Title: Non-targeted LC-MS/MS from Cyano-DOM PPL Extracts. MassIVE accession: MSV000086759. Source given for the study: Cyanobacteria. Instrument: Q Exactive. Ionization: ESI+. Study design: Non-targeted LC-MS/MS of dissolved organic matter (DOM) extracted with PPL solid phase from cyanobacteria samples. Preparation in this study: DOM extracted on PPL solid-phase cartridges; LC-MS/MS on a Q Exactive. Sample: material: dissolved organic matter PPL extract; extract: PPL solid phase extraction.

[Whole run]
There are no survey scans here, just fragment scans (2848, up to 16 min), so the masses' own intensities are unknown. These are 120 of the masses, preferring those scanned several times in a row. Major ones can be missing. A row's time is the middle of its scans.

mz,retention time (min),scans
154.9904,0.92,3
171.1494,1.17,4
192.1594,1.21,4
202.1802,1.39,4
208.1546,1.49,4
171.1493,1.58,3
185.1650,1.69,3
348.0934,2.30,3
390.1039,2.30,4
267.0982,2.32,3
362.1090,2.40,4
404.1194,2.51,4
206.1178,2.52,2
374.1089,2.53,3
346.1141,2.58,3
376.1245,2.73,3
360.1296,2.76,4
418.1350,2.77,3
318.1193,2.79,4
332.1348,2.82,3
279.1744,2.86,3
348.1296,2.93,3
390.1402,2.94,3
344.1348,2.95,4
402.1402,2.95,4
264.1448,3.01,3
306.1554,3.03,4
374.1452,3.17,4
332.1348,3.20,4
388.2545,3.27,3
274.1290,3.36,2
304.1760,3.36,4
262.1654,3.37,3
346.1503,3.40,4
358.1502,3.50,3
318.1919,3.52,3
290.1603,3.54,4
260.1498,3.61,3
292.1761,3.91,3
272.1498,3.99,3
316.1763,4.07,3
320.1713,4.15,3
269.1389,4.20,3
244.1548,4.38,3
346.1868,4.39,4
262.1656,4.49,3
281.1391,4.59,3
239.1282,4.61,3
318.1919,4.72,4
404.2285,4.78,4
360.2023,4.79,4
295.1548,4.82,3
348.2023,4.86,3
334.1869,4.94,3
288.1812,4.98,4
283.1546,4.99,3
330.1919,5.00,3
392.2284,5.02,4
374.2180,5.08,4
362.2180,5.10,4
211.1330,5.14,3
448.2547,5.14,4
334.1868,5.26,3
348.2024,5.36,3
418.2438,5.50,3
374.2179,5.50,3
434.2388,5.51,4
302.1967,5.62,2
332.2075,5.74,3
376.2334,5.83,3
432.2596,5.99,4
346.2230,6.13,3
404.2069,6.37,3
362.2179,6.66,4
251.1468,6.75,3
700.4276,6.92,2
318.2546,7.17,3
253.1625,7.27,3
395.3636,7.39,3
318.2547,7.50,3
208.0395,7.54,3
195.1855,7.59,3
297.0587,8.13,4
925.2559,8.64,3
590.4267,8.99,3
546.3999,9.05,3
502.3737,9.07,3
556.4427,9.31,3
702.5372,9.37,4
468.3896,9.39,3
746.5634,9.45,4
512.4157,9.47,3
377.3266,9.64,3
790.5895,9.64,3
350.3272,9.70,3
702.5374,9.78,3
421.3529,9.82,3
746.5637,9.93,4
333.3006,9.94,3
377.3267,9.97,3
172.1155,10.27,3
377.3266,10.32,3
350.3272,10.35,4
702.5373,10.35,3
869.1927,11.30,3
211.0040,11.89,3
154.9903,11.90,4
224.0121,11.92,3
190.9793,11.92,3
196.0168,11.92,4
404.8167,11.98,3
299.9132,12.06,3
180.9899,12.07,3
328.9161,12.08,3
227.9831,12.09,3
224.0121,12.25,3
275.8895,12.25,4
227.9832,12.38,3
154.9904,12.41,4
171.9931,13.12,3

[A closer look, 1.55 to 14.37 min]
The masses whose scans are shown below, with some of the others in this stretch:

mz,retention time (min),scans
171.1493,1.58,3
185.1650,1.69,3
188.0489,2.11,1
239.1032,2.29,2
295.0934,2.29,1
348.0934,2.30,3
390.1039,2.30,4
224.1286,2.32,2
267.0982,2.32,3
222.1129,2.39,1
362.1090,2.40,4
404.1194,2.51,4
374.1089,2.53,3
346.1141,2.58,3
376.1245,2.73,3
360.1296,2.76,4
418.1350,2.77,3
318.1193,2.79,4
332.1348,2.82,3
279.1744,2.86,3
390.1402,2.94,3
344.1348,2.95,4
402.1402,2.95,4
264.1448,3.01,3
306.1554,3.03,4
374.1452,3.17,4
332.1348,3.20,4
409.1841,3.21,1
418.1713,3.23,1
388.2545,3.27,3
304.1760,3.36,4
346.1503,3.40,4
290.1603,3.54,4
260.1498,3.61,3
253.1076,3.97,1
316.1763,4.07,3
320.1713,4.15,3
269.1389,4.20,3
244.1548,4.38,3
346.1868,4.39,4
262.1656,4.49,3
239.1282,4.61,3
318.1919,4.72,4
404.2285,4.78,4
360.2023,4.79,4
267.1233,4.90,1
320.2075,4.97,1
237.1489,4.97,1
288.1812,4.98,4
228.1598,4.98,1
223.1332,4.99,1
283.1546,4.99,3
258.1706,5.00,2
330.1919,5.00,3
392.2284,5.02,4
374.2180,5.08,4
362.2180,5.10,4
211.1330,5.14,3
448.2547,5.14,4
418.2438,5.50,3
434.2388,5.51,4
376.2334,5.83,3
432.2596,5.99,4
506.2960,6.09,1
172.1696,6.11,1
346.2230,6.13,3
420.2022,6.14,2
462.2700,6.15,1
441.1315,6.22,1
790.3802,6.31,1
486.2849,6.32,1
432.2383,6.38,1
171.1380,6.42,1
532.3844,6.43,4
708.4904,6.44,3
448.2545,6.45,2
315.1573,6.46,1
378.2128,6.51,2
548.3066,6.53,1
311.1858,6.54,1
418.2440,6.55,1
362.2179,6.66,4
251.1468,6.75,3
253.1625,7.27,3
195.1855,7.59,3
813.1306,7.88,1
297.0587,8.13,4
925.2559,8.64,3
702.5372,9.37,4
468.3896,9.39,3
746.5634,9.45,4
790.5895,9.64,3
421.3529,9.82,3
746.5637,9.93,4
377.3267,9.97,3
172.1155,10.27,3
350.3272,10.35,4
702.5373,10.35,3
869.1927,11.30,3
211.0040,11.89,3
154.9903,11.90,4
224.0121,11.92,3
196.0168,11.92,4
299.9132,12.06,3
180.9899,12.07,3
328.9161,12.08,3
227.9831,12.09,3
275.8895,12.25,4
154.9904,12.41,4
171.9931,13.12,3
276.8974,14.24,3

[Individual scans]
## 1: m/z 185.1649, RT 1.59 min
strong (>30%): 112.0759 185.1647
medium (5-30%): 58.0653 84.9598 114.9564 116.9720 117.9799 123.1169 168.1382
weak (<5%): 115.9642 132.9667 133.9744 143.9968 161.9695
Ion formula probably C10H21N2O+.
Peaks:
- 58.0653: C3H8N+
- 112.0759: C6H10NO+
- 123.1169: C9H15+
- 168.1382: C10H18NO+
- 185.1647: C10H21N2O+ (precursor)

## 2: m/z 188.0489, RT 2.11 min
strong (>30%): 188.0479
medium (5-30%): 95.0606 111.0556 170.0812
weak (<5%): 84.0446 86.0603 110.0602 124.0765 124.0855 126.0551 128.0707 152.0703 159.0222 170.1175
By mass alone: 124.0765 C7H10NO+, 111.0556 C5H7N2O+, 95.0606 C5H7N2+, 86.0603 C4H8NO+, 84.0446 C4H6NO+.

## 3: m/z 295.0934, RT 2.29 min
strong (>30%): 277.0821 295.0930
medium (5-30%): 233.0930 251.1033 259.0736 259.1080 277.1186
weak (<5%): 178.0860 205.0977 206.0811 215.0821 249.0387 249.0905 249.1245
Ion formula probably C13H15N2O6+.
Peaks:
- 178.0860: C10H12NO2+
- 205.0977: C11H13N2O2+
- 206.0811: C11H12NO3+
- 215.0821: C12H11N2O2+
- 233.0930: C12H13N2O3+
- 249.0387: C12H9O6+
- 251.1033: C12H15N2O4+
- 277.0821: C13H13N2O5+
- 295.0930: C13H15N2O6+ (precursor)

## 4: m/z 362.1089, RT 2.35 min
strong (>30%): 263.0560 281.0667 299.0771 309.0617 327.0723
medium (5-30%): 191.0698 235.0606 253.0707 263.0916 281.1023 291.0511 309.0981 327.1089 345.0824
Likely formula C14H16O10 ([M+NH4]+, ion C14H20NO10+).
Peaks:
- 191.0698: C11H11O3+
- 235.0606: C12H11O5+
- 253.0707: C12H13O6+
- 263.0560: C13H11O6+
- 281.0667: C13H13O7+
- 291.0511: C14H11O7+
- 299.0771: C13H15O8+
- 309.0617: C14H13O8+
- 327.0723: C14H15O9+
- 345.0824: C14H17O10+

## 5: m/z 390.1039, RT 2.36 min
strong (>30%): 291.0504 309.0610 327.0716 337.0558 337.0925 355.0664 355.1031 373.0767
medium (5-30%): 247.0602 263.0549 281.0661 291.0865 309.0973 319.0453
Likely formula C15H16O11 ([M+NH4]+, ion C15H20NO11+).
Peaks:
- 247.0602: C13H11O5+
- 263.0549: C13H11O6+
- 281.0661: C13H13O7+
- 291.0504: C14H11O7+
- 309.0610: C14H13O8+
- 319.0453: C15H11O8+
- 327.0716: C14H15O9+
- 337.0558: C15H13O9+
- 355.0664: C15H15O10+
- 373.0767: C15H17O11+

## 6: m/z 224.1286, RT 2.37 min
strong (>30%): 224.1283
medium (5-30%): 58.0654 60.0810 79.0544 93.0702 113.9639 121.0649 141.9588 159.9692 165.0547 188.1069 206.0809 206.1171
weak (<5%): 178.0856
The ion is C12H18NO3+.
Peaks:
- 58.0654: C3H8N+
- 60.0810: C3H10N+
- 79.0544: C6H7+
- 93.0702: C7H9+
- 121.0649: C8H9O+
- 165.0547: C9H9O3+
- 178.0856: C10H12NO2+
- 188.1069: C12H14NO+
- 206.1171: C12H16NO2+
- 224.1283: C12H18NO3+ (precursor)

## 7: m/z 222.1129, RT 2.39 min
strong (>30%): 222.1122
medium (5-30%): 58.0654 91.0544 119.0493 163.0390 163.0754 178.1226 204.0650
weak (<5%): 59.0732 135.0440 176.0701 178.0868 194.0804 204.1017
The ion is C12H16NO3+.
Peaks:
- 58.0654: C3H8N+
- 91.0544: C7H7+
- 119.0493: C8H7O+
- 135.0440: C8H7O2+
- 163.0390: C9H7O3+
- 163.0754: C10H11O2+
- 176.0701: C10H10NO2+
- 178.0868: C10H12NO2+
- 178.1226: C11H16NO+
- 194.0804: C10H12NO3+
- 204.1017: C12H14NO2+
- 222.1122: C12H16NO3+ (precursor)

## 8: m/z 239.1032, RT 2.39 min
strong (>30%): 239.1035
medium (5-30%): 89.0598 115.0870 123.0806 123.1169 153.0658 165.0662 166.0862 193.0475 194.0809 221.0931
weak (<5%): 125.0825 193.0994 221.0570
Likely formula C11H14N2O4 ([M+H]+, ion C11H15N2O4+).
Peaks:
- 89.0598: C4H9O2+
- 115.0870: C5H11N2O+
- 123.0806: C8H11O+
- 123.1169: C9H15+
- 153.0658: C7H9N2O2+
- 165.0662: C8H9N2O2+
- 166.0862: C9H12NO2+
- 194.0809: C10H12NO3+
- 221.0931: C11H13N2O3+
- 239.1035: C11H15N2O4+ (precursor)

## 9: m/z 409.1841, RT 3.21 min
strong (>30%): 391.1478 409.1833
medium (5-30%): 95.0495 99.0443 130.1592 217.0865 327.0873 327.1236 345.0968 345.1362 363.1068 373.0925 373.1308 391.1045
Ion formula probably C16H34KO9+. Another ion of the same compound would help confirm this.

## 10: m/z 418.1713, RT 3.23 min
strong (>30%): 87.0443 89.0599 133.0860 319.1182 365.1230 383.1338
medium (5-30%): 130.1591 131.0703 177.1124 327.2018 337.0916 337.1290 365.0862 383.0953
Ion formula probably C18H28NO10+.
Peaks:
- 87.0443: C4H7O2+
- 89.0599: C4H9O2+
- 131.0703: C6H11O3+
- 133.0860: C6H13O3+
- 177.1124: C8H17O4+
- 319.1182: C17H19O6+
- 337.0916: C16H17O8+
- 337.1290: C17H21O7+
- 365.1230: C18H21O8+
- 383.1338: C18H23O9+

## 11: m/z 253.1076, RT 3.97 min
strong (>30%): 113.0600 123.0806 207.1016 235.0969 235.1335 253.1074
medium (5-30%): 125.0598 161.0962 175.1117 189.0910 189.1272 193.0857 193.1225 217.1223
Likely formula C13H16O5 ([M+H]+, ion C13H17O5+).
Peaks:
- 113.0600: C6H9O2+
- 123.0806: C8H11O+
- 125.0598: C7H9O2+
- 161.0962: C11H13O+
- 175.1117: C12H15O+
- 189.0910: C12H13O2+
- 193.0857: C11H13O3+
- 207.1016: C12H15O3+
- 235.0969: C13H15O4+
- 253.1074: C13H17O5+ (precursor)

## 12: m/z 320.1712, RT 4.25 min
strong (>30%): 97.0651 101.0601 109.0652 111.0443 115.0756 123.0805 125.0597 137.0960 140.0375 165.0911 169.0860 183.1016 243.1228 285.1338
Likely formula C14H22O7 ([M+NH4]+, ion C14H26NO7+).
Peaks:
- 97.0651: C6H9O+
- 101.0601: C5H9O2+
- 109.0652: C7H9O+
- 111.0443: C6H7O2+
- 115.0756: C6H11O2+
- 123.0805: C8H11O+
- 125.0597: C7H9O2+
- 137.0960: C9H13O+
- 165.0911: C10H13O2+
- 169.0860: C9H13O3+
- 183.1016: C10H15O3+
- 243.1228: C12H19O5+
- 285.1338: C14H21O6+

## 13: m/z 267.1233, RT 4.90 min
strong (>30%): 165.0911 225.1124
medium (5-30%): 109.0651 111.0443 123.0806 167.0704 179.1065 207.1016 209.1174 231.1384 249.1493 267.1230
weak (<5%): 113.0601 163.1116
The ion is C14H19O5+.
Peaks:
- 109.0651: C7H9O+
- 111.0443: C6H7O2+
- 113.0601: C6H9O2+
- 123.0806: C8H11O+
- 163.1116: C11H15O+
- 165.0911: C10H13O2+
- 167.0704: C9H11O3+
- 179.1065: C11H15O2+
- 207.1016: C12H15O3+
- 209.1174: C12H17O3+
- 225.1124: C12H17O4+
- 267.1230: C14H19O5+ (precursor)

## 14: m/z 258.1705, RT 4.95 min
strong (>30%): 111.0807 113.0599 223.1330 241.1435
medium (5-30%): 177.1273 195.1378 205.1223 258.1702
The ion is C13H24NO4+. Likely class: Lactones.
Peaks:
- 111.0807: C7H11O+
- 113.0599: C6H9O2+
- 177.1273: C12H17O+
- 195.1378: C12H19O2+
- 205.1223: C13H17O2+
- 223.1330: C13H19O3+
- 241.1435: C13H21O4+
- 258.1702: C13H24NO4+ (precursor)

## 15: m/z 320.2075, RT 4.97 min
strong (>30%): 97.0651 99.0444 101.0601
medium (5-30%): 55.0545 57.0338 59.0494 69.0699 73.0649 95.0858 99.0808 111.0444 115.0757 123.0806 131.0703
The ion is C15H30NO6+.
Peaks:
- 55.0545: C4H7+
- 57.0338: C3H5O+
- 59.0494: C3H7O+
- 69.0699: C5H9+
- 73.0649: C4H9O+
- 95.0858: C7H11+
- 97.0651: C6H9O+
- 99.0444: C5H7O2+
- 99.0808: C6H11O+
- 101.0601: C5H9O2+
- 111.0444: C6H7O2+
- 115.0757: C6H11O2+
- 123.0806: C8H11O+
- 131.0703: C6H11O3+

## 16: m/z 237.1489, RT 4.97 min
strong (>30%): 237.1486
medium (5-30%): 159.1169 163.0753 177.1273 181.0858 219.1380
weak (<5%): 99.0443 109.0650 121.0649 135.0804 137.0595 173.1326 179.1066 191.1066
The ion is C14H21O3+.
Peaks:
- 99.0443: C5H7O2+
- 109.0650: C7H9O+
- 121.0649: C8H9O+
- 135.0804: C9H11O+
- 137.0595: C8H9O2+
- 159.1169: C12H15+
- 163.0753: C10H11O2+
- 173.1326: C13H17+
- 177.1273: C12H17O+
- 179.1066: C11H15O2+
- 181.0858: C10H13O3+
- 191.1066: C12H15O2+
- 219.1380: C14H19O2+
- 237.1486: C14H21O3+ (precursor)

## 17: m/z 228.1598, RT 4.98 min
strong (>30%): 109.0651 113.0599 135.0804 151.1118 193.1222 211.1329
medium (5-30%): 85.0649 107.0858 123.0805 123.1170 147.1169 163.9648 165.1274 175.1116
The ion is C12H22NO3+.
Peaks:
- 85.0649: C5H9O+
- 107.0858: C8H11+
- 109.0651: C7H9O+
- 113.0599: C6H9O2+
- 123.0805: C8H11O+
- 123.1170: C9H15+
- 135.0804: C9H11O+
- 147.1169: C11H15+
- 151.1118: C10H15O+
- 165.1274: C11H17O+
- 175.1116: C12H15O+
- 193.1222: C12H17O2+
- 211.1329: C12H19O3+

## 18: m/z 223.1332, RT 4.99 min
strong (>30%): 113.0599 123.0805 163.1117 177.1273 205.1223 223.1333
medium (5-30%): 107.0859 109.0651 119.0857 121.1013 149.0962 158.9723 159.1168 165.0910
The ion is C13H19O3+.
Peaks:
- 107.0859: C8H11+
- 109.0651: C7H9O+
- 113.0599: C6H9O2+
- 119.0857: C9H11+
- 121.1013: C9H13+
- 123.0805: C8H11O+
- 149.0962: C10H13O+
- 159.1168: C12H15+
- 163.1117: C11H15O+
- 165.0910: C10H13O2+
- 177.1273: C12H17O+
- 205.1223: C13H17O2+
- 223.1333: C13H19O3+ (precursor)

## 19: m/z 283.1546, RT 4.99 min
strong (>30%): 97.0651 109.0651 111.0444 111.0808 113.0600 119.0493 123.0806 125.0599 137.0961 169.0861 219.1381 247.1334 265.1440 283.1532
The ion is C15H23O5+.
Peaks:
- 97.0651: C6H9O+
- 109.0651: C7H9O+
- 111.0444: C6H7O2+
- 111.0808: C7H11O+
- 113.0600: C6H9O2+
- 119.0493: C8H7O+
- 123.0806: C8H11O+
- 125.0599: C7H9O2+
- 137.0961: C9H13O+
- 169.0861: C9H13O3+
- 219.1381: C14H19O2+
- 247.1334: C15H19O3+
- 265.1440: C15H21O4+
- 283.1532: C15H23O5+ (precursor)

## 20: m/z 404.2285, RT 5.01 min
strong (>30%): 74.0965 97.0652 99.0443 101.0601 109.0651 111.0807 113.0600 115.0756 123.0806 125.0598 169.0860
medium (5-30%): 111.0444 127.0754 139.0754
The ion is C19H34NO8+.
Peaks:
- 97.0652: C6H9O+
- 99.0443: C5H7O2+
- 101.0601: C5H9O2+
- 109.0651: C7H9O+
- 111.0444: C6H7O2+
- 111.0807: C7H11O+
- 113.0600: C6H9O2+
- 115.0756: C6H11O2+
- 123.0806: C8H11O+
- 125.0598: C7H9O2+
- 127.0754: C7H11O2+
- 139.0754: C8H11O2+
- 169.0860: C9H13O3+

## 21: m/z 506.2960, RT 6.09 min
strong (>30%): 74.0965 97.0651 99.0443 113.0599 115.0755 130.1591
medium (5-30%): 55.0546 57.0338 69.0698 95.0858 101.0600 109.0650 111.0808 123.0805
Ion formula probably C24H44NO10+. Another ion of the same compound would help confirm this.
Peaks:
- 55.0546: C4H7+
- 57.0338: C3H5O+
- 69.0698: C5H9+
- 74.0965: C4H12N+
- 95.0858: C7H11+
- 97.0651: C6H9O+
- 99.0443: C5H7O2+
- 101.0600: C5H9O2+
- 109.0650: C7H9O+
- 111.0808: C7H11O+
- 113.0599: C6H9O2+
- 115.0755: C6H11O2+
- 123.0805: C8H11O+
- 130.1591: C8H20N+

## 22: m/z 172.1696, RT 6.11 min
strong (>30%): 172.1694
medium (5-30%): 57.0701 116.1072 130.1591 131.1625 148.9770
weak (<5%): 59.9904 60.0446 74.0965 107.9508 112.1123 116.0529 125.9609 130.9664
Ion formula probably C10H22NO+.
Peaks:
- 57.0701: C4H9+
- 60.0446: C2H6NO+
- 74.0965: C4H12N+
- 112.1123: C7H14N+
- 116.1072: C6H14NO+
- 130.1591: C8H20N+
- 172.1694: C10H22NO+ (precursor)
Chance of each structure for C10H21NO [M+H]+:
- 21% N,N-Dibutylacetamide, CCCCN(CCCC)C(C)=O
- 79% other

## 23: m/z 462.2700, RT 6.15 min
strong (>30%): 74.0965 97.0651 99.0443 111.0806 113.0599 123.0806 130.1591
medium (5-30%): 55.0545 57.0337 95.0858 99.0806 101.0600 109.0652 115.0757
Ion formula probably C26H40NO4S+. The call may need more than this one scan.
Peaks:
- 55.0545: C4H7+
- 57.0337: C3H5O+
- 74.0965: C4H12N+
- 95.0858: C7H11+
- 97.0651: C6H9O+
- 99.0443: C5H7O2+
- 99.0806: C6H11O+
- 101.0600: C5H9O2+
- 109.0652: C7H9O+
- 111.0806: C7H11O+
- 113.0599: C6H9O2+
- 115.0757: C6H11O2+
- 123.0806: C8H11O+
- 130.1591: C8H20N+

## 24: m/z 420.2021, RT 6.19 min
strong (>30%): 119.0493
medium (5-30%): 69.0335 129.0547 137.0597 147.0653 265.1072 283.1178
Likely formula C22H26O7 ([M+NH4]+, ion C22H30NO7+). Likely class: Benzene and substituted derivatives.
Peaks:
- 69.0335: C4H5O+
- 119.0493: C8H7O+
- 129.0547: C6H9O3+
- 137.0597: C8H9O2+
- 147.0653: C6H11O4+
- 265.1072: C14H17O5+
- 283.1178: C14H19O6+

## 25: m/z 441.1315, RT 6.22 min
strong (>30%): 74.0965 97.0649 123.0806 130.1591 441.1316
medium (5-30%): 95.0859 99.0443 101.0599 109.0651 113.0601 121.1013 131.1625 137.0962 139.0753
Elutes with scan 24, and the two masses fit one molecule, C22H26O7, as [M+NH4]+ there and [M+K]+ here. So this ion is probably C22H26KO7+.
Peaks:
- 95.0859: C7H11+
- 97.0649: C6H9O+
- 99.0443: C5H7O2+
- 101.0599: C5H9O2+
- 109.0651: C7H9O+
- 113.0601: C6H9O2+
- 121.1013: C9H13+
- 123.0806: C8H11O+
- 137.0962: C9H13O+
- 139.0753: C8H11O2+
- 441.1316: C22H26KO7+ (precursor)

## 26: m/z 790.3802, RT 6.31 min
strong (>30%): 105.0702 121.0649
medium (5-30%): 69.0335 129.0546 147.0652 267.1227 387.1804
Likely formula C22H26O6 ([2M+NH4]+, ion C44H56NO12+). Another ion of the same compound would help confirm this.
Peaks:
- 69.0335: C4H5O+
- 105.0702: C8H9+
- 121.0649: C8H9O+
- 129.0546: C6H9O3+
- 147.0652: C6H11O4+
- 267.1227: C14H19O5+
- 387.1804: C22H27O6+

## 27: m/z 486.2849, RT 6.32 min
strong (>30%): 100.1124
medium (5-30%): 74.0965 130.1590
Ranked ion formulas (unconfirmed): C28H40NO6+ 0.51; C21H45NO9P+ 0.14. Under C28H40NO6+: assigned product ions: 130.1590 C8H20N+, 100.1124 C6H14N+, 74.0965 C4H12N+.

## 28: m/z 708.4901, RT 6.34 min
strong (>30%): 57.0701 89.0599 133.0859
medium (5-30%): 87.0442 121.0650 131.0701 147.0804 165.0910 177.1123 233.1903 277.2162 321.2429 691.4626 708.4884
[M+NH4]+ of C36H66O12; best candidate, uncertain: Octoxynol-11, CC(C)(C)CC(C)(C)c1ccc(OCCOCCOCCOCCOCCOCCOCCOCCOCCOCCOCCO)cc1. Likely class: Benzene and substituted derivatives.
Peaks:
- 57.0701: C4H9+
- 87.0442: C4H7O2+
- 89.0599: C4H9O2+
- 121.0650: C8H9O+
- 131.0701: C6H11O3+
- 133.0859: C6H13O3+
- 147.0804: C10H11O+
- 165.0910: C10H13O2+
- 177.1123: C8H17O4+
- 233.1903: C16H25O+
- 277.2162: C18H29O2+
- 321.2429: C20H33O3+
- 691.4626: C36H67O12+
- 708.4884: C36H70NO12+ (precursor)
Chance of each structure for C36H66O12 [M+NH4]+:
- 65% Octoxynol-11, CC(C)(C)CC(C)(C)c1ccc(OCCOCCOCCOCCOCCOCCOCCOCCOCCOCCOCCO)cc1
- 3% CCCCCCCCc1ccc(OCCOCCOCCOCCOCCOCCOCCOCCOCCOCCOCCO)cc1
- 32% other

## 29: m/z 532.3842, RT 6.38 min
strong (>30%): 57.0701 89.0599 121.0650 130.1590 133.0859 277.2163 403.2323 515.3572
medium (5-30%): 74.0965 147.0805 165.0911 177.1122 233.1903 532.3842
Ion formula probably C28H54NO8+.
Peaks:
- 57.0701: C4H9+
- 121.0650: C8H9O+
- 147.0805: C10H11O+
- 165.0911: C10H13O2+
- 233.1903: C16H25O+
- 277.2163: C18H29O2+
- 403.2323: C20H35O8+
- 515.3572: C28H51O8+
- 532.3842: C28H54NO8+ (precursor)

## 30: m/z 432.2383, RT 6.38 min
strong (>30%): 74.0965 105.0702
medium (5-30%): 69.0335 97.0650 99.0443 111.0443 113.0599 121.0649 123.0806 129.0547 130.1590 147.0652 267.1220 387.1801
Ion formula probably C24H34NO6+. This scan alone may not settle the call.
Peaks:
- 69.0335: C4H5O+
- 74.0965: C4H12N+
- 97.0650: C6H9O+
- 99.0443: C5H7O2+
- 105.0702: C8H9+
- 111.0443: C6H7O2+
- 113.0599: C6H9O2+
- 121.0649: C8H9O+
- 123.0806: C8H11O+
- 129.0547: C6H9O3+
- 130.1590: C8H20N+
- 147.0652: C6H11O4+
- 267.1220: C14H19O5+
- 387.1801: C22H27O6+

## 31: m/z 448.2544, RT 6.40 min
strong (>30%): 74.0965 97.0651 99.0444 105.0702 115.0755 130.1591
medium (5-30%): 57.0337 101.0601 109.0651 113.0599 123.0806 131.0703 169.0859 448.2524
Ranked ion formulas (unconfirmed): C21H38NO9+ 0.52. Under C21H38NO9+: assigned ions: 169.0859 C9H13O3+, 131.0703 C6H11O3+, 123.0806 C8H11O+, 115.0755 C6H11O2+, 113.0599 C6H9O2+, 109.0651 C7H9O+, 105.0702 C8H9+, 101.0601 C5H9O2+, 99.0444 C5H7O2+, 97.0651 C6H9O+, 57.0337 C3H5O+.

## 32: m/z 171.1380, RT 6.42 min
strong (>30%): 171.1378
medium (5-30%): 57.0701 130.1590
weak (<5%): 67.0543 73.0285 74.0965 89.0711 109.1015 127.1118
Ion formula probably C10H19O2+.
Peaks:
- 57.0701: C4H9+
- 67.0543: C5H7+
- 73.0285: C3H5O2+
- 109.1015: C8H13+
- 127.1118: C8H15O+
- 171.1378: C10H19O2+ (precursor)
Chance of each structure for C10H20O3 [M+H-H2O]+:
- 45% 2-hydroxyethyl octanoate, CCCCCCCC(=O)OCCO
- 55% other

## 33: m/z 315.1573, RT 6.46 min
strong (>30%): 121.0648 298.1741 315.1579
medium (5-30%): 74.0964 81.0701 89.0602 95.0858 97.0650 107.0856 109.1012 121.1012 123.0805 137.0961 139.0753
Ion formula probably C17H24NaO4+.
Peaks:
- 81.0701: C6H9+
- 95.0858: C7H11+
- 97.0650: C6H9O+
- 107.0856: C8H11+
- 109.1012: C8H13+
- 121.0648: C8H9O+
- 121.1012: C9H13+
- 123.0805: C8H11O+
- 137.0961: C9H13O+
- 139.0753: C8H11O2+
- 315.1579: C17H24NaO4+ (precursor)

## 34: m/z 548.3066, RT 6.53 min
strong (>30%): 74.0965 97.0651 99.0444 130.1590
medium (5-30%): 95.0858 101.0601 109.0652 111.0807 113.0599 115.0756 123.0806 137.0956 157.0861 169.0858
Ion formula probably C26H46NO11+.
Peaks:
- 95.0858: C7H11+
- 97.0651: C6H9O+
- 99.0444: C5H7O2+
- 101.0601: C5H9O2+
- 109.0652: C7H9O+
- 111.0807: C7H11O+
- 113.0599: C6H9O2+
- 115.0756: C6H11O2+
- 123.0806: C8H11O+
- 137.0956: C9H13O+
- 157.0861: C8H13O3+
- 169.0858: C9H13O3+

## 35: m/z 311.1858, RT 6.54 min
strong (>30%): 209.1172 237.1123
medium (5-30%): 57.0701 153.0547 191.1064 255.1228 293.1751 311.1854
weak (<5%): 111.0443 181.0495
Likely formula C17H26O5 ([M+H]+, ion C17H27O5+).
Peaks:
- 57.0701: C4H9+
- 111.0443: C6H7O2+
- 153.0547: C8H9O3+
- 181.0495: C9H9O4+
- 191.1064: C12H15O2+
- 209.1172: C12H17O3+
- 237.1123: C13H17O4+
- 255.1228: C13H19O5+
- 293.1751: C17H25O4+
- 311.1854: C17H27O5+ (precursor)

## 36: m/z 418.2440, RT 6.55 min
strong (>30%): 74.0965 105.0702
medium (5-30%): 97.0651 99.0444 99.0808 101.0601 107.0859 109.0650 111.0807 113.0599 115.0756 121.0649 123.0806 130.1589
Ion formula probably C20H36NO8+.
Peaks:
- 97.0651: C6H9O+
- 99.0444: C5H7O2+
- 99.0808: C6H11O+
- 101.0601: C5H9O2+
- 105.0702: C8H9+
- 107.0859: C8H11+
- 109.0650: C7H9O+
- 111.0807: C7H11O+
- 113.0599: C6H9O2+
- 115.0756: C6H11O2+
- 121.0649: C8H9O+
- 123.0806: C8H11O+

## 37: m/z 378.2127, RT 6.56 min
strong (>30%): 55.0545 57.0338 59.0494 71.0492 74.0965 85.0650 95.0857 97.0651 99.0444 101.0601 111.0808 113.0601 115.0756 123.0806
Ion formula probably C17H32NO8+. This scan alone may not settle the call.
Peaks:
- 55.0545: C4H7+
- 57.0338: C3H5O+
- 59.0494: C3H7O+
- 71.0492: C4H7O+
- 85.0650: C5H9O+
- 95.0857: C7H11+
- 97.0651: C6H9O+
- 99.0444: C5H7O2+
- 101.0601: C5H9O2+
- 111.0808: C7H11O+
- 113.0601: C6H9O2+
- 115.0756: C6H11O2+
- 123.0806: C8H11O+

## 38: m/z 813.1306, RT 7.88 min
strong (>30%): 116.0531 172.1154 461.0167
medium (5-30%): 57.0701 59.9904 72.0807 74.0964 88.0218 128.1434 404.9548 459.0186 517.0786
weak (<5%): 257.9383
By mass alone: 128.1434 C8H18N+, 74.0964 C4H12N+, 72.0807 C4H10N+, 57.0701 C4H9+.

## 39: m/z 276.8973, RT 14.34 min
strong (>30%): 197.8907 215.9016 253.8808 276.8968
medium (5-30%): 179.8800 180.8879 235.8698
Likely inorganic or metal-containing ion.

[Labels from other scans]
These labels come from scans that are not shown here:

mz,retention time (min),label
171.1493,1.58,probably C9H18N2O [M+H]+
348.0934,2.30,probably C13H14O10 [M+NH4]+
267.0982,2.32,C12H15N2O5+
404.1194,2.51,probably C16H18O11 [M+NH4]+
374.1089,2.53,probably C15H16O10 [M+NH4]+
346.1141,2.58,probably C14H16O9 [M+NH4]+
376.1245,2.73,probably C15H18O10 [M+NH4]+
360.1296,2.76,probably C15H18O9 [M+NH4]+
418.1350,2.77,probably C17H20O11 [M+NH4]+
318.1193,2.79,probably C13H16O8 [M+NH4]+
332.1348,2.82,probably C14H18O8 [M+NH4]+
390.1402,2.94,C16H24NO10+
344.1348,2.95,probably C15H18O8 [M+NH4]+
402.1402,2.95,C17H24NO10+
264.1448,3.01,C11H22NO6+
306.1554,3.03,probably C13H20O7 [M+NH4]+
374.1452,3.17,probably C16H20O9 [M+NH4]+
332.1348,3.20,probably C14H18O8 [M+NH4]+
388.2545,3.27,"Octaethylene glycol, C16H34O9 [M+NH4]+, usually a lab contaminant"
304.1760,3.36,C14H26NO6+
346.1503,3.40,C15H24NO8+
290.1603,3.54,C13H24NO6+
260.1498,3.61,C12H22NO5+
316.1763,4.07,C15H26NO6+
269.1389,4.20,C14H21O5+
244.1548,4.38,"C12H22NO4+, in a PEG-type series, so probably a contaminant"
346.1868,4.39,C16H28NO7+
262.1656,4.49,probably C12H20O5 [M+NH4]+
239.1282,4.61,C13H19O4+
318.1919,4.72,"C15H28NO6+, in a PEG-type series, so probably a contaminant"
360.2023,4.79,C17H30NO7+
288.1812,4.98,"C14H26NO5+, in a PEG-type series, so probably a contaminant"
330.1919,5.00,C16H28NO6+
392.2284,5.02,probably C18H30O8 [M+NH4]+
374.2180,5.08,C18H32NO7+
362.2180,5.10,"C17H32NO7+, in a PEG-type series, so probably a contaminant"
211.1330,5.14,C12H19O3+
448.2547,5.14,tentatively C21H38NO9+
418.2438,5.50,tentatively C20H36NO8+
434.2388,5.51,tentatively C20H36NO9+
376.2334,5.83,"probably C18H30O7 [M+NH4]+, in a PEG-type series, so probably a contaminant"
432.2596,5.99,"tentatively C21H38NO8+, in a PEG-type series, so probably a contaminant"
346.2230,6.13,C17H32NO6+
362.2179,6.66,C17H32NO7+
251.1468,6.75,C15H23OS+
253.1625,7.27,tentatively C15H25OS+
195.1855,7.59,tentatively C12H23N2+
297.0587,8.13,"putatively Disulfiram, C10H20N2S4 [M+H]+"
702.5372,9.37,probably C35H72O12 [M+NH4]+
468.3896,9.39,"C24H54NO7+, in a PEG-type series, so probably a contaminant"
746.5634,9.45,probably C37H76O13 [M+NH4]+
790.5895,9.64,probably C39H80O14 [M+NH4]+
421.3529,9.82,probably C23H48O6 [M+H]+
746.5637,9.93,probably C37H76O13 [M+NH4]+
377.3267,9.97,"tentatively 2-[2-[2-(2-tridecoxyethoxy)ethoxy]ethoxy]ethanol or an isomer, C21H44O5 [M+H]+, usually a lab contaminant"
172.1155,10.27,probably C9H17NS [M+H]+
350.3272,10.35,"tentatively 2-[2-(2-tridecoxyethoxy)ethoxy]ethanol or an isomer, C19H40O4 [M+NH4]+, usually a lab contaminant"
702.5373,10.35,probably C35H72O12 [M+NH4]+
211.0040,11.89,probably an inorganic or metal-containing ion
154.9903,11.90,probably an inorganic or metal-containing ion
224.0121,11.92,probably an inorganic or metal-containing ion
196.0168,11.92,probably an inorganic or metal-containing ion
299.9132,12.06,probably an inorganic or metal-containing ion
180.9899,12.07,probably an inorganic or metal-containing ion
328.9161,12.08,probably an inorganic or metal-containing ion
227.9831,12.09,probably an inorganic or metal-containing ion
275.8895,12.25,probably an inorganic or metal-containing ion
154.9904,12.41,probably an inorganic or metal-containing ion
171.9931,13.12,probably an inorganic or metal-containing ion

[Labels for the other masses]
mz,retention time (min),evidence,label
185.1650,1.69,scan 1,tentatively C10H21N2O+
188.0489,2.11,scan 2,unassigned
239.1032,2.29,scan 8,probably C11H14N2O4 [M+H]+
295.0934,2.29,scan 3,tentatively C13H15N2O6+
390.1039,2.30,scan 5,probably C15H16O11 [M+NH4]+
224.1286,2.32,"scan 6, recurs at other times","C12H18NO3+ (perhaps background, or a peak's tail)"
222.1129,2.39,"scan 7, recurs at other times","C12H16NO3+ (perhaps background, or a peak's tail)"
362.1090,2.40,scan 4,probably C14H16O10 [M+NH4]+
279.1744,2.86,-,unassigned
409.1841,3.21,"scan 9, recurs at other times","tentatively C16H34KO9+ (perhaps background, or a peak's tail)"
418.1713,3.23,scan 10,tentatively C18H28NO10+
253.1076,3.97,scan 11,probably C13H16O5 [M+H]+
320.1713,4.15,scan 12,probably C14H22O7 [M+NH4]+
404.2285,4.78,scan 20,C19H34NO8+
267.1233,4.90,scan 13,C14H19O5+
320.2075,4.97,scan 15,C15H30NO6+
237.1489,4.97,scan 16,C14H21O3+
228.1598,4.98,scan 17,C12H22NO3+
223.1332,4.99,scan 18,C13H19O3+
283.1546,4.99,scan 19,C15H23O5+
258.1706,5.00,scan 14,C13H24NO4+
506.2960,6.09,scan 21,tentatively C24H44NO10+
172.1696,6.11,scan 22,tentatively C10H22NO+
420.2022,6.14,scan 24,probably C22H26O7 [M+NH4]+
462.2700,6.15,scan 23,tentatively C26H40NO4S+
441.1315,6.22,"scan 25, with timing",probably [M+K]+ of the molecule that gives 420.2022 (C22H26O7)
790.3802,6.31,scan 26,probably C22H26O6 [2M+NH4]+
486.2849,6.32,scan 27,unassigned
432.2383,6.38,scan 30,tentatively C24H34NO6+
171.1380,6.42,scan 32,tentatively C10H19O2+
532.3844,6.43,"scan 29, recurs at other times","tentatively C28H54NO8+ (perhaps background, or a peak's tail)"
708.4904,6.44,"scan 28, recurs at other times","tentatively Octoxynol-11, C36H66O12 [M+NH4]+, usually a lab contaminant (perhaps background, or a peak's tail)"
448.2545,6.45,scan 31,unassigned
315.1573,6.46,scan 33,tentatively C17H24NaO4+
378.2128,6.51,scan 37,tentatively C17H32NO8+
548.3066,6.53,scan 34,tentatively C26H46NO11+
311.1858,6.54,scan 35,probably C17H26O5 [M+H]+
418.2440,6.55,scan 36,tentatively C20H36NO8+
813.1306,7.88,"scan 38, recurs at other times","unassigned (perhaps background, or a peak's tail)"
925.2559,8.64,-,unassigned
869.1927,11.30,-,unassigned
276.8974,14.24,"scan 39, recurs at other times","probably an inorganic or metal-containing ion (perhaps background, or a peak's tail)"

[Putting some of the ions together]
- At 6.14 min, 2 masses probably come from one molecule, C22H26O7: 420.2022 [M+NH4]+ and 441.1315 [M+K]+.